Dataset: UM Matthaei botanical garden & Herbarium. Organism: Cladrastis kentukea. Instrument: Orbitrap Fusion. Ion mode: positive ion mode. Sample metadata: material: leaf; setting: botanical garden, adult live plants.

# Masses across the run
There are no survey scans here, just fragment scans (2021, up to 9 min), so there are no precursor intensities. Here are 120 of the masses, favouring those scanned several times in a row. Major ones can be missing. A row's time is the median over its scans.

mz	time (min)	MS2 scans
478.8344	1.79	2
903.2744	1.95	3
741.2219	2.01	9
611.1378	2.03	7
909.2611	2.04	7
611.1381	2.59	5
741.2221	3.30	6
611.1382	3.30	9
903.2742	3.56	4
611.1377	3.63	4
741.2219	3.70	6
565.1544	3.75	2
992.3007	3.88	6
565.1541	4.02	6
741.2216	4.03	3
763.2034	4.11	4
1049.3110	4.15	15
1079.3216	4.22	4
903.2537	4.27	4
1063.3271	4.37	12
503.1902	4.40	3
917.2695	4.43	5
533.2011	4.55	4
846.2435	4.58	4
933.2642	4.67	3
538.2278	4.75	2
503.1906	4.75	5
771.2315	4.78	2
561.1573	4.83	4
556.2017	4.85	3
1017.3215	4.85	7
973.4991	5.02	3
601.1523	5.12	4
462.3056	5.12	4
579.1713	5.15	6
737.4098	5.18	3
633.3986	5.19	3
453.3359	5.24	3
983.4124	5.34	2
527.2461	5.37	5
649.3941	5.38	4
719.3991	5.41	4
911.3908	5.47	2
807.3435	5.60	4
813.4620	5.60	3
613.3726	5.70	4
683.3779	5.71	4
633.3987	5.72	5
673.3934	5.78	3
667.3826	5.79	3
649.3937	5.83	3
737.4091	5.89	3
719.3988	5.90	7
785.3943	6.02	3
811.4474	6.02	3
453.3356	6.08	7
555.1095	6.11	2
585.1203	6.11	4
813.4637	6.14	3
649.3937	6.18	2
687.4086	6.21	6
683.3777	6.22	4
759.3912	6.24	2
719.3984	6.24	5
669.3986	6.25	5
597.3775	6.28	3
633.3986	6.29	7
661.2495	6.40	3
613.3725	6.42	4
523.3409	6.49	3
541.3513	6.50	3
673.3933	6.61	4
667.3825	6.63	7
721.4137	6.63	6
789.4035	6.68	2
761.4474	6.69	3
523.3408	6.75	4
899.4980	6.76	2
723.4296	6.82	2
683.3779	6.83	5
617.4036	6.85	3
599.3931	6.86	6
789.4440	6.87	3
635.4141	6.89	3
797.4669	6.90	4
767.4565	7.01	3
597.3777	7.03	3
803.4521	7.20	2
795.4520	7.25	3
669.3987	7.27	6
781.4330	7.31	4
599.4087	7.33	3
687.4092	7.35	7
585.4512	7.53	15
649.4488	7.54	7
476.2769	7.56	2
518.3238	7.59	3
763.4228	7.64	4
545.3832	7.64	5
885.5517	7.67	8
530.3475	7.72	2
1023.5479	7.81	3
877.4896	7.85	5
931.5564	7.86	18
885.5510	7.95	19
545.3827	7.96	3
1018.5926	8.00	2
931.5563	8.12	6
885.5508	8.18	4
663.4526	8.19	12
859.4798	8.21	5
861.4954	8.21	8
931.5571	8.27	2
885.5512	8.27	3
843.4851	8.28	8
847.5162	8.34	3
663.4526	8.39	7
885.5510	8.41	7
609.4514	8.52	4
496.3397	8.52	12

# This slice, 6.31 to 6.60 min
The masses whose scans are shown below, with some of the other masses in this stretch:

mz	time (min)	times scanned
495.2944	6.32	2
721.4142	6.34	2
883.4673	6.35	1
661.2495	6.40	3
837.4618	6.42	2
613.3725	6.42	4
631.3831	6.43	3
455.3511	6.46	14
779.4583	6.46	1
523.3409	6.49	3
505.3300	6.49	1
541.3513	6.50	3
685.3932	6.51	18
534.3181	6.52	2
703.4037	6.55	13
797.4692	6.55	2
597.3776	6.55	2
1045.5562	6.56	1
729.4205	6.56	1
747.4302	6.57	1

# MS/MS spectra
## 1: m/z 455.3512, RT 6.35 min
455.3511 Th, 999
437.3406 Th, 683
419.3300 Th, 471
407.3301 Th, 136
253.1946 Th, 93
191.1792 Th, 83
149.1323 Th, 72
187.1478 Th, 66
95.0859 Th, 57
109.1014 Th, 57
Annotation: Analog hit: 9-acetyl-17-hydroxy-10,14-dimethyl-20-oxahexacyclo[11.9.0.0<2,10>.0<4,9>.0<14, 19>.0<19,21>]docosane | CC(=O)C12CCCCC1CC1C3CC4OC45CC(O)CCC5(C)C3CCC12C | [M+H]+ | delta +68.0626 | +C5H8. Ion C30H47O3+, neutral C30H46O3. The formula is firmer than the structure.
Assigned peaks:
  455.3511: C30H47O3+ (precursor)
  437.3406: C30H45O2+
  419.3300: C30H43O+
  253.1946: C19H25+
  187.1478: C14H19+
  149.1323: C11H17+
  109.1014: C8H13+
  95.0859: C7H11+

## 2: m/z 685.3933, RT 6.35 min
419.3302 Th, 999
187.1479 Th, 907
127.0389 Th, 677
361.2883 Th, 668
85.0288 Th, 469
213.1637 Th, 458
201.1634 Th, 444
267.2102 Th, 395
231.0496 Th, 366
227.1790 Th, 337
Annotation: Tentative composition C37H58NaO10+. Another ion of the same compound would help confirm this.
Assigned peaks:
  419.3302: C30H43O+
  361.2883: C27H37+
  267.2102: C20H27+
  231.0496: C9H11O7+
  227.1790: C17H23+
  213.1637: C16H21+
  201.1634: C15H21+
  187.1479: C14H19+
  127.0389: C6H7O3+
  85.0288: C4H5O2+

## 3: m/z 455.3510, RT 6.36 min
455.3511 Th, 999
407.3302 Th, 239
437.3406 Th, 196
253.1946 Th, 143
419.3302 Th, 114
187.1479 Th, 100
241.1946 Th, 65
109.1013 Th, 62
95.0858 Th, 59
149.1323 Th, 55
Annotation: Composition C30H47O3+; not identified further.
Assigned peaks:
  455.3511: C30H47O3+ (precursor)
  437.3406: C30H45O2+
  419.3302: C30H43O+
  407.3302: C29H43O+
  253.1946: C19H25+
  241.1946: C18H25+
  187.1479: C14H19+
  149.1323: C11H17+
  109.1013: C8H13+
  95.0858: C7H11+

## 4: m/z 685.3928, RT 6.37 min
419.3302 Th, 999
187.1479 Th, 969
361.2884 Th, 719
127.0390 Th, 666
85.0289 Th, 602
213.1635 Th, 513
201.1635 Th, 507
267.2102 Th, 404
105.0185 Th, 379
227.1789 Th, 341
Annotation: Tentative composition C37H58NaO10+. Another ion of the same compound would help confirm this.
Assigned peaks:
  419.3302: C30H43O+
  361.2884: C27H37+
  267.2102: C20H27+
  227.1789: C17H23+
  213.1635: C16H21+
  201.1635: C15H21+
  187.1479: C14H19+
  127.0390: C6H7O3+
  105.0185: C3H5O4+
  85.0289: C4H5O2+

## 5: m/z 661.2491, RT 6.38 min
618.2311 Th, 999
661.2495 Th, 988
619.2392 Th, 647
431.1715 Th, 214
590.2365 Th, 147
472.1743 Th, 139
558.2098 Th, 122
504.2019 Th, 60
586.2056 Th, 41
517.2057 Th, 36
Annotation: Tentative composition C33H41O14+. This scan alone may not settle the call.
Assigned peaks:
  661.2495: C33H41O14+ (precursor)
  619.2392: C31H39O13+
  618.2311: C31H38O13+•
  590.2365: C30H38O12+•
  558.2098: C29H34O11+•
  472.1743: C25H28O9+•
  431.1715: C23H27O8+

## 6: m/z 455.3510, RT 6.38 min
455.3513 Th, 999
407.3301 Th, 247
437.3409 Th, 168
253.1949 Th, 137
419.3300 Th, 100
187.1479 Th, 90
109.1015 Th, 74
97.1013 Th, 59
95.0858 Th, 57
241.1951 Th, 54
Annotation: Composition C30H47O3+; not identified further.
Assigned peaks:
  455.3513: C30H47O3+ (precursor)
  437.3409: C30H45O2+
  419.3300: C30H43O+
  407.3301: C29H43O+
  253.1949: C19H25+
  241.1951: C18H25+
  187.1479: C14H19+
  109.1015: C8H13+
  97.1013: C7H13+
  95.0858: C7H11+

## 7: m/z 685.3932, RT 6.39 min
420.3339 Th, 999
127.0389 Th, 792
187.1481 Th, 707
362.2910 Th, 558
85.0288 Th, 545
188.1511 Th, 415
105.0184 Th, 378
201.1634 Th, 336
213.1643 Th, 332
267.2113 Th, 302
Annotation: Small ions: 127.0389 C6H7O3+, 105.0184 C3H5O4+, 85.0288 C4H5O2+.

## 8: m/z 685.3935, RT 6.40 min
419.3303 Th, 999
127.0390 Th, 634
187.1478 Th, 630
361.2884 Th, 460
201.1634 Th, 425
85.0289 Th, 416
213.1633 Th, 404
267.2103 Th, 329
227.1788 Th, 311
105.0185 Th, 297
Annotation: Precursor loses C12H20O10 to 361.2884. Candidate ion formulas, none certain: C39H57O10+, score 0.70. If right, neutral C39H56O10, [M+H]+. Under C39H57O10+: fragment formulas: 419.3303 C30H43O+, 361.2884 C27H37+, 267.2103 C20H27+, 227.1788 C17H23+, 213.1633 C16H21+, 201.1634 C15H21+, 187.1478 C14H19+, 127.0390 C6H7O3+, 105.0185 C3H5O4+, 85.0289 C4H5O2+.

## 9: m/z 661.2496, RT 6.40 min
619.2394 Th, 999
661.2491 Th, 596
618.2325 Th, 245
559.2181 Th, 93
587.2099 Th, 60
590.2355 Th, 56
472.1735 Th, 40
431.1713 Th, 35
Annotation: Precursor loses C2H2O to 619.2394. Candidate ion formulas, none certain: C33H41O14+, score 0.40.

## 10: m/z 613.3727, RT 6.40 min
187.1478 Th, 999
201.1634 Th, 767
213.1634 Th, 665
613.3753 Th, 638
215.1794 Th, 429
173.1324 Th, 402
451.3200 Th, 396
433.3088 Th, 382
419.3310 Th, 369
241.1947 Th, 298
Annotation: Composition C36H53O8+; not identified further.
Assigned peaks:
  613.3753: C36H53O8+ (precursor)
  451.3200: C30H43O3+
  433.3088: C30H41O2+
  419.3310: C30H43O+
  241.1947: C18H25+
  215.1794: C16H23+
  213.1634: C16H21+
  201.1634: C15H21+
  187.1478: C14H19+
  173.1324: C13H17+

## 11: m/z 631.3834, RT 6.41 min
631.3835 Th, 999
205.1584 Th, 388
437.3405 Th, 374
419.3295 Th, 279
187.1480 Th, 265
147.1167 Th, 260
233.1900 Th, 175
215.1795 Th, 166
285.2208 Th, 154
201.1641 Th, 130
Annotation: Composition C36H55O9+; not identified further.
Assigned peaks:
  631.3835: C36H55O9+ (precursor)
  437.3405: C30H45O2+
  419.3295: C30H43O+
  285.2208: C20H29O+
  233.1900: C16H25O+
  215.1795: C16H23+
  205.1584: C14H21O+
  201.1641: C15H21+
  187.1480: C14H19+
  147.1167: C11H15+

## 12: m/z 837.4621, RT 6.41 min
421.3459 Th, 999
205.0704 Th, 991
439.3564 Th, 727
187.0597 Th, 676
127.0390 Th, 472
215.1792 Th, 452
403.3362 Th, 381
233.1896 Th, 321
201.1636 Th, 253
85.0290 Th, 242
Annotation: Ion C44H69O15+, likely [M+H]+ of C44H68O15; structure open.
Assigned peaks:
  439.3564: C30H47O2+
  421.3459: C30H45O+
  403.3362: C30H43+
  233.1896: C16H25O+
  215.1792: C16H23+
  205.0704: C8H13O6+
  201.1636: C15H21+
  187.0597: C8H11O5+
  127.0390: C6H7O3+
  85.0290: C4H5O2+

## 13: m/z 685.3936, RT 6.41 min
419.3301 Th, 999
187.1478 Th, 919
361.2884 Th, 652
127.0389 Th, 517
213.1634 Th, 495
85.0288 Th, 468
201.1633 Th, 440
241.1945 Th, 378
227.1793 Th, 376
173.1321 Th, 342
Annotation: Tentative composition C37H58NaO10+. Another ion of the same compound would help confirm this.
Assigned peaks:
  361.2884: C27H37+
  241.1945: C18H25+
  227.1793: C17H23+
  213.1634: C16H21+
  201.1633: C15H21+
  187.1478: C14H19+
  173.1321: C13H17+
  127.0389: C6H7O3+
  85.0288: C4H5O2+

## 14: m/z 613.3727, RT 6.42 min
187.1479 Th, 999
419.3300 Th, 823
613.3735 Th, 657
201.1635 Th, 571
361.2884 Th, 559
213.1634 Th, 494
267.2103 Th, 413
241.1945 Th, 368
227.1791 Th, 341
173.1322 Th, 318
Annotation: Composition C36H53O8+; not identified further.
Assigned peaks:
  613.3735: C36H53O8+ (precursor)
  419.3300: C30H43O+
  361.2884: C27H37+
  267.2103: C20H27+
  241.1945: C18H25+
  227.1791: C17H23+
  213.1634: C16H21+
  201.1635: C15H21+
  187.1479: C14H19+
  173.1322: C13H17+

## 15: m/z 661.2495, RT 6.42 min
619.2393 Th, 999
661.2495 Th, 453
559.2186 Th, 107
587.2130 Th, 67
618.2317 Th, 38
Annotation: Tentative composition C33H41O14+. This scan alone may not settle the call.
Assigned peaks:
  661.2495: C33H41O14+ (precursor)
  619.2393: C31H39O13+
  587.2130: C30H35O12+
  559.2186: C29H35O11+

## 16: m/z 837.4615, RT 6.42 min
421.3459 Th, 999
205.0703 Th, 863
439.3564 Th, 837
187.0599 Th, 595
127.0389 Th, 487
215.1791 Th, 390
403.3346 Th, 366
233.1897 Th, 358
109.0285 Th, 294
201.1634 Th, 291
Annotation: Ion C44H69O15+, likely [M+H]+ of C44H68O15; structure open.
Assigned peaks:
  439.3564: C30H47O2+
  421.3459: C30H45O+
  403.3346: C30H43+
  233.1897: C16H25O+
  215.1791: C16H23+
  205.0703: C8H13O6+
  201.1634: C15H21+
  187.0599: C8H11O5+
  127.0389: C6H7O3+
  109.0285: C6H5O2+

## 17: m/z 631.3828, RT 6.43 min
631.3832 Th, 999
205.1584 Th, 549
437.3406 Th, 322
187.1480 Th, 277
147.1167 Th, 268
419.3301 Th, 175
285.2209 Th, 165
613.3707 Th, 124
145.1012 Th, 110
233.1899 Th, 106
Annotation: Composition C36H55O9+; not identified further.
Assigned peaks:
  631.3832: C36H55O9+ (precursor)
  613.3707: C36H53O8+
  437.3406: C30H45O2+
  419.3301: C30H43O+
  285.2209: C20H29O+
  233.1899: C16H25O+
  205.1584: C14H21O+
  187.1480: C14H19+
  147.1167: C11H15+
  145.1012: C11H13+

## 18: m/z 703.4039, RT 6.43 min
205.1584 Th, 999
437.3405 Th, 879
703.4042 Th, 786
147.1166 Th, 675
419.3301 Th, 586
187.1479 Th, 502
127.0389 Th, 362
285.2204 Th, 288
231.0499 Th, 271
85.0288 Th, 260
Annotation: Tentative composition C39H59O11+.
Assigned peaks:
  703.4042: C39H59O11+ (precursor)
  437.3405: C30H45O2+
  419.3301: C30H43O+
  285.2204: C20H29O+
  231.0499: C9H11O7+
  205.1584: C14H21O+
  187.1479: C14H19+
  147.1166: C11H15+
  127.0389: C6H7O3+
  85.0288: C4H5O2+

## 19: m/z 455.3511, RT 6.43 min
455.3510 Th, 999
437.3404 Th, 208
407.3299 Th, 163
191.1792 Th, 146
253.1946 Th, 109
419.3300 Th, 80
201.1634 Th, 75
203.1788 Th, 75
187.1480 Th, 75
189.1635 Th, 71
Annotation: Composition C30H47O3+; not identified further.
Assigned peaks:
  455.3510: C30H47O3+ (precursor)
  437.3404: C30H45O2+
  419.3300: C30H43O+
  407.3299: C29H43O+
  253.1946: C19H25+
  203.1788: C15H23+
  201.1634: C15H21+
  191.1792: C14H23+
  189.1635: C14H21+
  187.1480: C14H19+

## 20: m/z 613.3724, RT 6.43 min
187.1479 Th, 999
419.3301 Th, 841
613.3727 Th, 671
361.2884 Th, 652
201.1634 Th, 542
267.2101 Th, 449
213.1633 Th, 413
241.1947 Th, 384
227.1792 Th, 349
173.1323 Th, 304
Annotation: Composition C36H53O8+; not identified further.
Assigned peaks:
  613.3727: C36H53O8+ (precursor)
  419.3301: C30H43O+
  361.2884: C27H37+
  267.2101: C20H27+
  241.1947: C18H25+
  227.1792: C17H23+
  213.1633: C16H21+
  201.1634: C15H21+
  187.1479: C14H19+
  173.1323: C13H17+

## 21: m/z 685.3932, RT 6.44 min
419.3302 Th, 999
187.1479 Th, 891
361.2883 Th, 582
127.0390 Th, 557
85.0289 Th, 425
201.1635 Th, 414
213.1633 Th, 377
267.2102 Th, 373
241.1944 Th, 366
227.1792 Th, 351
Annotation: Precursor loses C12H20O10 to 361.2883. Candidate ion formulas, none certain: C39H57O10+, score 0.67. If right, neutral C39H56O10, [M+H]+. Under C39H57O10+: fragments: 419.3302 C30H43O+, 361.2883 C27H37+, 267.2102 C20H27+, 241.1944 C18H25+, 227.1792 C17H23+, 213.1633 C16H21+, 201.1635 C15H21+, 187.1479 C14H19+, 127.0390 C6H7O3+, 85.0289 C4H5O2+.

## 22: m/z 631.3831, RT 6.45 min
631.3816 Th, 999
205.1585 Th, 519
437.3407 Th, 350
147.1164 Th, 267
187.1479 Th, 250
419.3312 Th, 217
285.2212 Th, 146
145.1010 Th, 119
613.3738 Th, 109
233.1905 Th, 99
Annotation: Composition C36H55O9+; not identified further.
Assigned peaks:
  631.3816: C36H55O9+ (precursor)
  613.3738: C36H53O8+
  437.3407: C30H45O2+
  419.3312: C30H43O+
  285.2212: C20H29O+
  233.1905: C16H25O+
  205.1585: C14H21O+
  187.1479: C14H19+
  147.1164: C11H15+
  145.1010: C11H13+

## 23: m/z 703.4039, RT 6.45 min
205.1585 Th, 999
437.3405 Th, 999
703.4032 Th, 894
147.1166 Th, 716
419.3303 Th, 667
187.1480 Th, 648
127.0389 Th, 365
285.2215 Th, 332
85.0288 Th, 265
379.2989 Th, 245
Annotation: Tentative composition C39H59O11+.
Assigned peaks:
  703.4032: C39H59O11+ (precursor)
  437.3405: C30H45O2+
  419.3303: C30H43O+
  379.2989: C27H39O+
  285.2215: C20H29O+
  205.1585: C14H21O+
  187.1480: C14H19+
  147.1166: C11H15+
  127.0389: C6H7O3+
  85.0288: C4H5O2+

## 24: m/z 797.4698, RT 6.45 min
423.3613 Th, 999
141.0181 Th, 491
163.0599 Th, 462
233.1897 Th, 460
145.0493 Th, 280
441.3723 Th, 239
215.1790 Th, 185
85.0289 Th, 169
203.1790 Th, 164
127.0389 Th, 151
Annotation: Tentatively Soyasaponin III, CC1(C)CC(O)C2(C)CCC3(C)C(=CCC4C5(C)CCC(OC6OC(C(=O)O)C(O)C(O)C6OC6OC(CO)C(O)C(O)C6O)C(C)(CO)C5CCC43C)C2C1 or a related isomer (C42H68O14, [M+H]+).
Assigned peaks:
  441.3723: C30H49O2+
  423.3613: C30H47O+
  233.1897: C16H25O+
  215.1790: C16H23+
  203.1790: C15H23+
  163.0599: C6H11O5+
  145.0493: C6H9O4+
  141.0181: C6H5O4+
  127.0389: C6H7O3+
  85.0289: C4H5O2+

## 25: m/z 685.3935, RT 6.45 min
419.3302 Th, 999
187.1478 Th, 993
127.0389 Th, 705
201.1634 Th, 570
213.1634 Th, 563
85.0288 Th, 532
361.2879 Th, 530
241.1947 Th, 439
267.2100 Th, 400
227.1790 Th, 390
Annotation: Precursor loses C12H20O10 to 361.2879. Candidate ion formulas, none certain: C39H57O10+, score 0.69. If right, neutral C39H56O10, [M+H]+. Under C39H57O10+: assigned product ions: 419.3302 C30H43O+, 361.2879 C27H37+, 267.2100 C20H27+, 241.1947 C18H25+, 227.1790 C17H23+, 213.1634 C16H21+, 201.1634 C15H21+, 187.1478 C14H19+, 127.0389 C6H7O3+, 85.0288 C4H5O2+.

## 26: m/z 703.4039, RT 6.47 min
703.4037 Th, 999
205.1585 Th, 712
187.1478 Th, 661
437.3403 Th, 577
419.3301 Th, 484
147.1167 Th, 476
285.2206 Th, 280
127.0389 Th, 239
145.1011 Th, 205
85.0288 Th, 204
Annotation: Tentative composition C39H59O11+.
Assigned peaks:
  703.4037: C39H59O11+ (precursor)
  437.3403: C30H45O2+
  419.3301: C30H43O+
  285.2206: C20H29O+
  205.1585: C14H21O+
  187.1478: C14H19+
  147.1167: C11H15+
  145.1011: C11H13+
  127.0389: C6H7O3+
  85.0288: C4H5O2+

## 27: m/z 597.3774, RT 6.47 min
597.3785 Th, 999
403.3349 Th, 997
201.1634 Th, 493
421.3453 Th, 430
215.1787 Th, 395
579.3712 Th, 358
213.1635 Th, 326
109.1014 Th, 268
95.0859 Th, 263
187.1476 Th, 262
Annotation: Composition C36H53O7+; not identified further.
Assigned peaks:
  597.3785: C36H53O7+ (precursor)
  421.3453: C30H45O+
  403.3349: C30H43+
  215.1787: C16H23+
  213.1635: C16H21+
  201.1634: C15H21+
  187.1476: C14H19+
  109.1014: C8H13+
  95.0859: C7H11+

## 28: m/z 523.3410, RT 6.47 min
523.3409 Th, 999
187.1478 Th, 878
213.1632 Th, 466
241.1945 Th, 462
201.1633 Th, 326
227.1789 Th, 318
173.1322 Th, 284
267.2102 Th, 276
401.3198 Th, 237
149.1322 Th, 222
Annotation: Tentative composition C33H47O5+.
Assigned peaks:
  523.3409: C33H47O5+ (precursor)
  401.3198: C30H41+
  267.2102: C20H27+
  241.1945: C18H25+
  227.1789: C17H23+
  213.1632: C16H21+
  201.1633: C15H21+
  187.1478: C14H19+
  173.1322: C13H17+
  149.1322: C11H17+

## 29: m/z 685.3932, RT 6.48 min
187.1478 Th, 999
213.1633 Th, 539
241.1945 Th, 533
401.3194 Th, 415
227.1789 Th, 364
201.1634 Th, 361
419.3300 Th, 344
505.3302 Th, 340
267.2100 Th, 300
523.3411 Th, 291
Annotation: Precursor loses C6H10O5 to 523.3411, C6H12O6 to 505.3302. Candidate ion formulas, none certain: C39H57O10+, score 0.70. If right, neutral C39H56O10, [M+H]+. Under C39H57O10+: peaks explained: 523.3411 C33H47O5+, 505.3302 C33H45O4+, 419.3300 C30H43O+, 401.3194 C30H41+, 267.2100 C20H27+, 241.1945 C18H25+, 227.1789 C17H23+, 213.1633 C16H21+, 201.1634 C15H21+, 187.1478 C14H19+.

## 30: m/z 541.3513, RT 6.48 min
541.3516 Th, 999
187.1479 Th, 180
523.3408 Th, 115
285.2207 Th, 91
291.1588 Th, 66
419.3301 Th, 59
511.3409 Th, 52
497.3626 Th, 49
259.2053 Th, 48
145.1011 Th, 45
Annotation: Composition C33H49O6+; not identified further.
Assigned peaks:
  541.3516: C33H49O6+ (precursor)
  523.3408: C33H47O5+
  511.3409: C32H47O5+
  497.3626: C32H49O4+
  419.3301: C30H43O+
  291.1588: C17H23O4+
  285.2207: C20H29O+
  259.2053: C18H27O+
  187.1479: C14H19+
  145.1011: C11H13+

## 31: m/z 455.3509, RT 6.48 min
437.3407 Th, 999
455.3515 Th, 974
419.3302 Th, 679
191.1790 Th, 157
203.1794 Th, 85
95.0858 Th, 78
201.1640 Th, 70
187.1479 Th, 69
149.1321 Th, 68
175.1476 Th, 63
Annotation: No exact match. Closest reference: 9-acetyl-17-hydroxy-10,14-dimethyl-20-oxahexacyclo[11.9.0.0<2,10>.0<4,9>.0<14, 19>.0<19,21>]docosane, CC(=O)C12CCCCC1CC1C3CC4OC45CC(O)CCC5(C)C3CCC12C ([M+H]+ 387.2894), shifted by +68.0626 (+C5H8). Formula C30H46O3, [M+H]+. The link is tentative.
Assigned peaks:
  455.3515: C30H47O3+ (precursor)
  437.3407: C30H45O2+
  419.3302: C30H43O+
  203.1794: C15H23+
  201.1640: C15H21+
  187.1479: C14H19+
  175.1476: C13H19+
  149.1321: C11H17+
  95.0858: C7H11+

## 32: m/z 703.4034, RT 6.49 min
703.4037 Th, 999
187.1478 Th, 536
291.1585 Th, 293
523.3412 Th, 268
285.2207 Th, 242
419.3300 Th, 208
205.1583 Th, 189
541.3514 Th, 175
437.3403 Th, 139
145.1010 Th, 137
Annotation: Tentative composition C39H59O11+. This scan alone may not settle the call.
Assigned peaks:
  703.4037: C39H59O11+ (precursor)
  541.3514: C33H49O6+
  523.3412: C33H47O5+
  437.3403: C30H45O2+
  419.3300: C30H43O+
  291.1585: C17H23O4+
  285.2207: C20H29O+
  205.1583: C14H21O+
  187.1478: C14H19+
  145.1010: C11H13+

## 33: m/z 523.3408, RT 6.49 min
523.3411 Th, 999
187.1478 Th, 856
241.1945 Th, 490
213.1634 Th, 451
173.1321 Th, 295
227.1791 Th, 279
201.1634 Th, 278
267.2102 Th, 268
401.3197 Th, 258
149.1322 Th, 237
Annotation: Tentative composition C33H47O5+.
Assigned peaks:
  523.3411: C33H47O5+ (precursor)
  401.3197: C30H41+
  267.2102: C20H27+
  241.1945: C18H25+
  227.1791: C17H23+
  213.1634: C16H21+
  201.1634: C15H21+
  187.1478: C14H19+
  173.1321: C13H17+
  149.1322: C11H17+

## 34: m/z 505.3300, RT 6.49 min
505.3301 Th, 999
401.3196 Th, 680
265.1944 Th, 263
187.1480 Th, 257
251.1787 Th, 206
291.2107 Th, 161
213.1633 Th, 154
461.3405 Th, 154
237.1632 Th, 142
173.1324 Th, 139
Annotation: Precursor loses CO2 to 461.3405. Candidate ion formulas, none certain: C33H45O4+, score 0.79. Under C33H45O4+: peaks explained: 461.3405 C32H45O2+, 401.3196 C30H41+, 291.2107 C22H27+, 265.1944 C20H25+, 251.1787 C19H23+, 237.1632 C18H21+, 213.1633 C16H21+, 187.1480 C14H19+, 173.1324 C13H17+.

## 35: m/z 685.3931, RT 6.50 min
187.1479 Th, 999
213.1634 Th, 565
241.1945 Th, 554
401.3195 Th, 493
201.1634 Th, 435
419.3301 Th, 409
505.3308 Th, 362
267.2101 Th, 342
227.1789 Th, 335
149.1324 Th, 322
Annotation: Precursor loses C6H12O6 to 505.3308. Candidate ion formulas, none certain: C39H57O10+, score 0.70. If right, neutral C39H56O10, [M+H]+. Under C39H57O10+: fragment formulas: 505.3308 C33H45O4+, 419.3301 C30H43O+, 401.3195 C30H41+, 267.2101 C20H27+, 241.1945 C18H25+, 227.1789 C17H23+, 213.1634 C16H21+, 201.1634 C15H21+, 187.1479 C14H19+, 149.1324 C11H17+.

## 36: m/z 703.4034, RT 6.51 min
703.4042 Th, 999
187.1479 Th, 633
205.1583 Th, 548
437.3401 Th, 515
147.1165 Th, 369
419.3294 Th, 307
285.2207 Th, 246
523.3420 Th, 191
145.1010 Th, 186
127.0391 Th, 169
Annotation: Tentative composition C39H59O11+.
Assigned peaks:
  703.4042: C39H59O11+ (precursor)
  523.3420: C33H47O5+
  437.3401: C30H45O2+
  419.3294: C30H43O+
  285.2207: C20H29O+
  205.1583: C14H21O+
  187.1479: C14H19+
  147.1165: C11H15+
  145.1010: C11H13+
  127.0391: C6H7O3+

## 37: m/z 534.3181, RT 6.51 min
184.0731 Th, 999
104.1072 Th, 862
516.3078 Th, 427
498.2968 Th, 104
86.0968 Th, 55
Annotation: Probably PC 18:2, C26H48NO8P, as [M+H]+.
Assigned peaks:
  516.3078: C26H47NO7P+
  498.2968: C26H45NO6P+
  184.0731: C5H15NO4P+
  104.1072: C5H14NO+
  86.0968: C5H12N+

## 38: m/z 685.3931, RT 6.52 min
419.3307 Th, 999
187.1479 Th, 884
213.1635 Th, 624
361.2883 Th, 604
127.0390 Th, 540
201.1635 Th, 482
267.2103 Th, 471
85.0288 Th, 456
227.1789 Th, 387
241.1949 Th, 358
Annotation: Precursor loses C12H20O10 to 361.2883. Candidate ion formulas, none certain: C39H57O10+, score 0.67. If right, neutral C39H56O10, [M+H]+. Under C39H57O10+: fragments: 419.3307 C30H43O+, 361.2883 C27H37+, 267.2103 C20H27+, 241.1949 C18H25+, 227.1789 C17H23+, 213.1635 C16H21+, 201.1635 C15H21+, 187.1479 C14H19+, 127.0390 C6H7O3+, 85.0288 C4H5O2+.

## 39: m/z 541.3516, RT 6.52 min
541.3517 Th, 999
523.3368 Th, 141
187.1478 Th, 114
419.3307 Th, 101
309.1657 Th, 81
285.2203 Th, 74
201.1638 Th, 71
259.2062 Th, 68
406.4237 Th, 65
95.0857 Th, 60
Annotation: Composition C33H49O6+; not identified further. This scan alone may not settle the call.
Assigned peaks:
  541.3517: C33H49O6+ (precursor)
  419.3307: C30H43O+
  285.2203: C20H29O+
  259.2062: C18H27O+
  201.1638: C15H21+
  187.1478: C14H19+
  95.0857: C7H11+

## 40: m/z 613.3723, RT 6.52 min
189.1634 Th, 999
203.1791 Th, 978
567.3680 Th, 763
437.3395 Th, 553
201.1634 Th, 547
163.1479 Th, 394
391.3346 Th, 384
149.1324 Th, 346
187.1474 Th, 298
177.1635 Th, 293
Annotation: Tentatively CC1(C)CCC2(C(=O)O)CCC3(C)C(=CCC4C5(C)CCC(OC6OC(C(=O)O)C(O)C(O)C6O)C(C)(CO)C5CCC43C)C2C1 or a related isomer (C36H56O10, [M+H-2H2O]+). Class: Prenol lipids.
Assigned peaks:
  567.3680: C35H51O6+
  437.3395: C30H45O2+
  391.3346: C29H43+
  203.1791: C15H23+
  201.1634: C15H21+
  189.1634: C14H21+
  187.1474: C14H19+
  177.1635: C13H21+
  163.1479: C12H19+
  149.1324: C11H17+

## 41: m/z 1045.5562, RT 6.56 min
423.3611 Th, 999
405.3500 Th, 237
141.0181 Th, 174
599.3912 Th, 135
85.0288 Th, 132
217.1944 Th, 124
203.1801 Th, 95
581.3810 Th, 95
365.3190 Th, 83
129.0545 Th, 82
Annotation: Ion C52H85O21+, likely [M+H]+ of C52H84O21; structure open.
Assigned peaks:
  599.3912: C36H55O7+
  581.3810: C36H53O6+
  423.3611: C30H47O+
  405.3500: C30H45+
  365.3190: C27H41+
  217.1944: C16H25+
  203.1801: C15H23+
  141.0181: C6H5O4+
  129.0545: C6H9O3+
  85.0288: C4H5O2+

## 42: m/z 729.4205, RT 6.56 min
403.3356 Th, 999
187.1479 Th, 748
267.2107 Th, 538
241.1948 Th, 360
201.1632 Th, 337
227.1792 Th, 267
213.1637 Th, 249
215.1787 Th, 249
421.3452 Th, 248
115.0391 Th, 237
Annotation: Tentative composition C41H61O11+.
Assigned peaks:
  421.3452: C30H45O+
  403.3356: C30H43+
  267.2107: C20H27+
  241.1948: C18H25+
  227.1792: C17H23+
  215.1787: C16H23+
  213.1637: C16H21+
  201.1632: C15H21+
  187.1479: C14H19+
  115.0391: C5H7O3+

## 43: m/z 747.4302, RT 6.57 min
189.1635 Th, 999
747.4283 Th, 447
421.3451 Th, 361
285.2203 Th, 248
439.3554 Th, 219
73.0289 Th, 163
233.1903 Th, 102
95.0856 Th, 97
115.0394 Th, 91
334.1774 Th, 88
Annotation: Tentative composition C41H63O12+. Class: Prenol lipids.
Assigned peaks:
  747.4283: C41H63O12+ (precursor)
  439.3554: C30H47O2+
  421.3451: C30H45O+
  285.2203: C20H29O+
  233.1903: C16H25O+
  189.1635: C14H21+
  115.0394: C5H7O3+
  95.0856: C7H11+
  73.0289: C3H5O2+

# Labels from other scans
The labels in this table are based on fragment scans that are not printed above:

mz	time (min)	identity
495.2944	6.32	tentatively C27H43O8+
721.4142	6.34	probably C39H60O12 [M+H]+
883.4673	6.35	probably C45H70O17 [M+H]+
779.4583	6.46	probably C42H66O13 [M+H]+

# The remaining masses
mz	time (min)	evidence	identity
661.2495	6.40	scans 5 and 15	tentatively C33H41O14+
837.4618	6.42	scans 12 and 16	probably C44H68O15 [M+H]+
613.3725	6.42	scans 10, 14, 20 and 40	tentatively CC1(C)CCC2(C(=O)O)CCC3(C)C(=CCC4C5(C)CCC(OC6OC(C(=O)O)C(O)C(O)C6O)C(C)(CO)C5CCC43C)C2C1 or an isomer, C36H56O10 [M+H-2H2O]+
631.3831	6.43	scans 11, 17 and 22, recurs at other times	C36H55O9+ (perhaps background, or a peak's tail)
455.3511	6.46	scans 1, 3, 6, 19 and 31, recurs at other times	probably C30H46O3 [M+H]+ (perhaps background, or a peak's tail)
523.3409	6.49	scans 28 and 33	tentatively C33H47O5+
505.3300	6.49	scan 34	unassigned
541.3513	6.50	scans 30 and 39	C33H49O6+
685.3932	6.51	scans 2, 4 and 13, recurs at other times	tentatively C37H58NaO10+ (perhaps background, or a peak's tail)
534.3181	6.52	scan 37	likely PC 18:2, C26H48NO8P [M+H]+
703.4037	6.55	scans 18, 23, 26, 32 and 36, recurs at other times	tentatively C39H59O11+ (perhaps background, or a peak's tail)
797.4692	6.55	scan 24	tentatively Soyasaponin III or an isomer, C42H68O14 [M+H]+
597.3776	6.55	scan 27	C36H53O7+
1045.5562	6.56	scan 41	probably C52H84O21 [M+H]+
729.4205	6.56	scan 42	tentatively C41H61O11+
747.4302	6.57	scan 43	tentatively C41H63O12+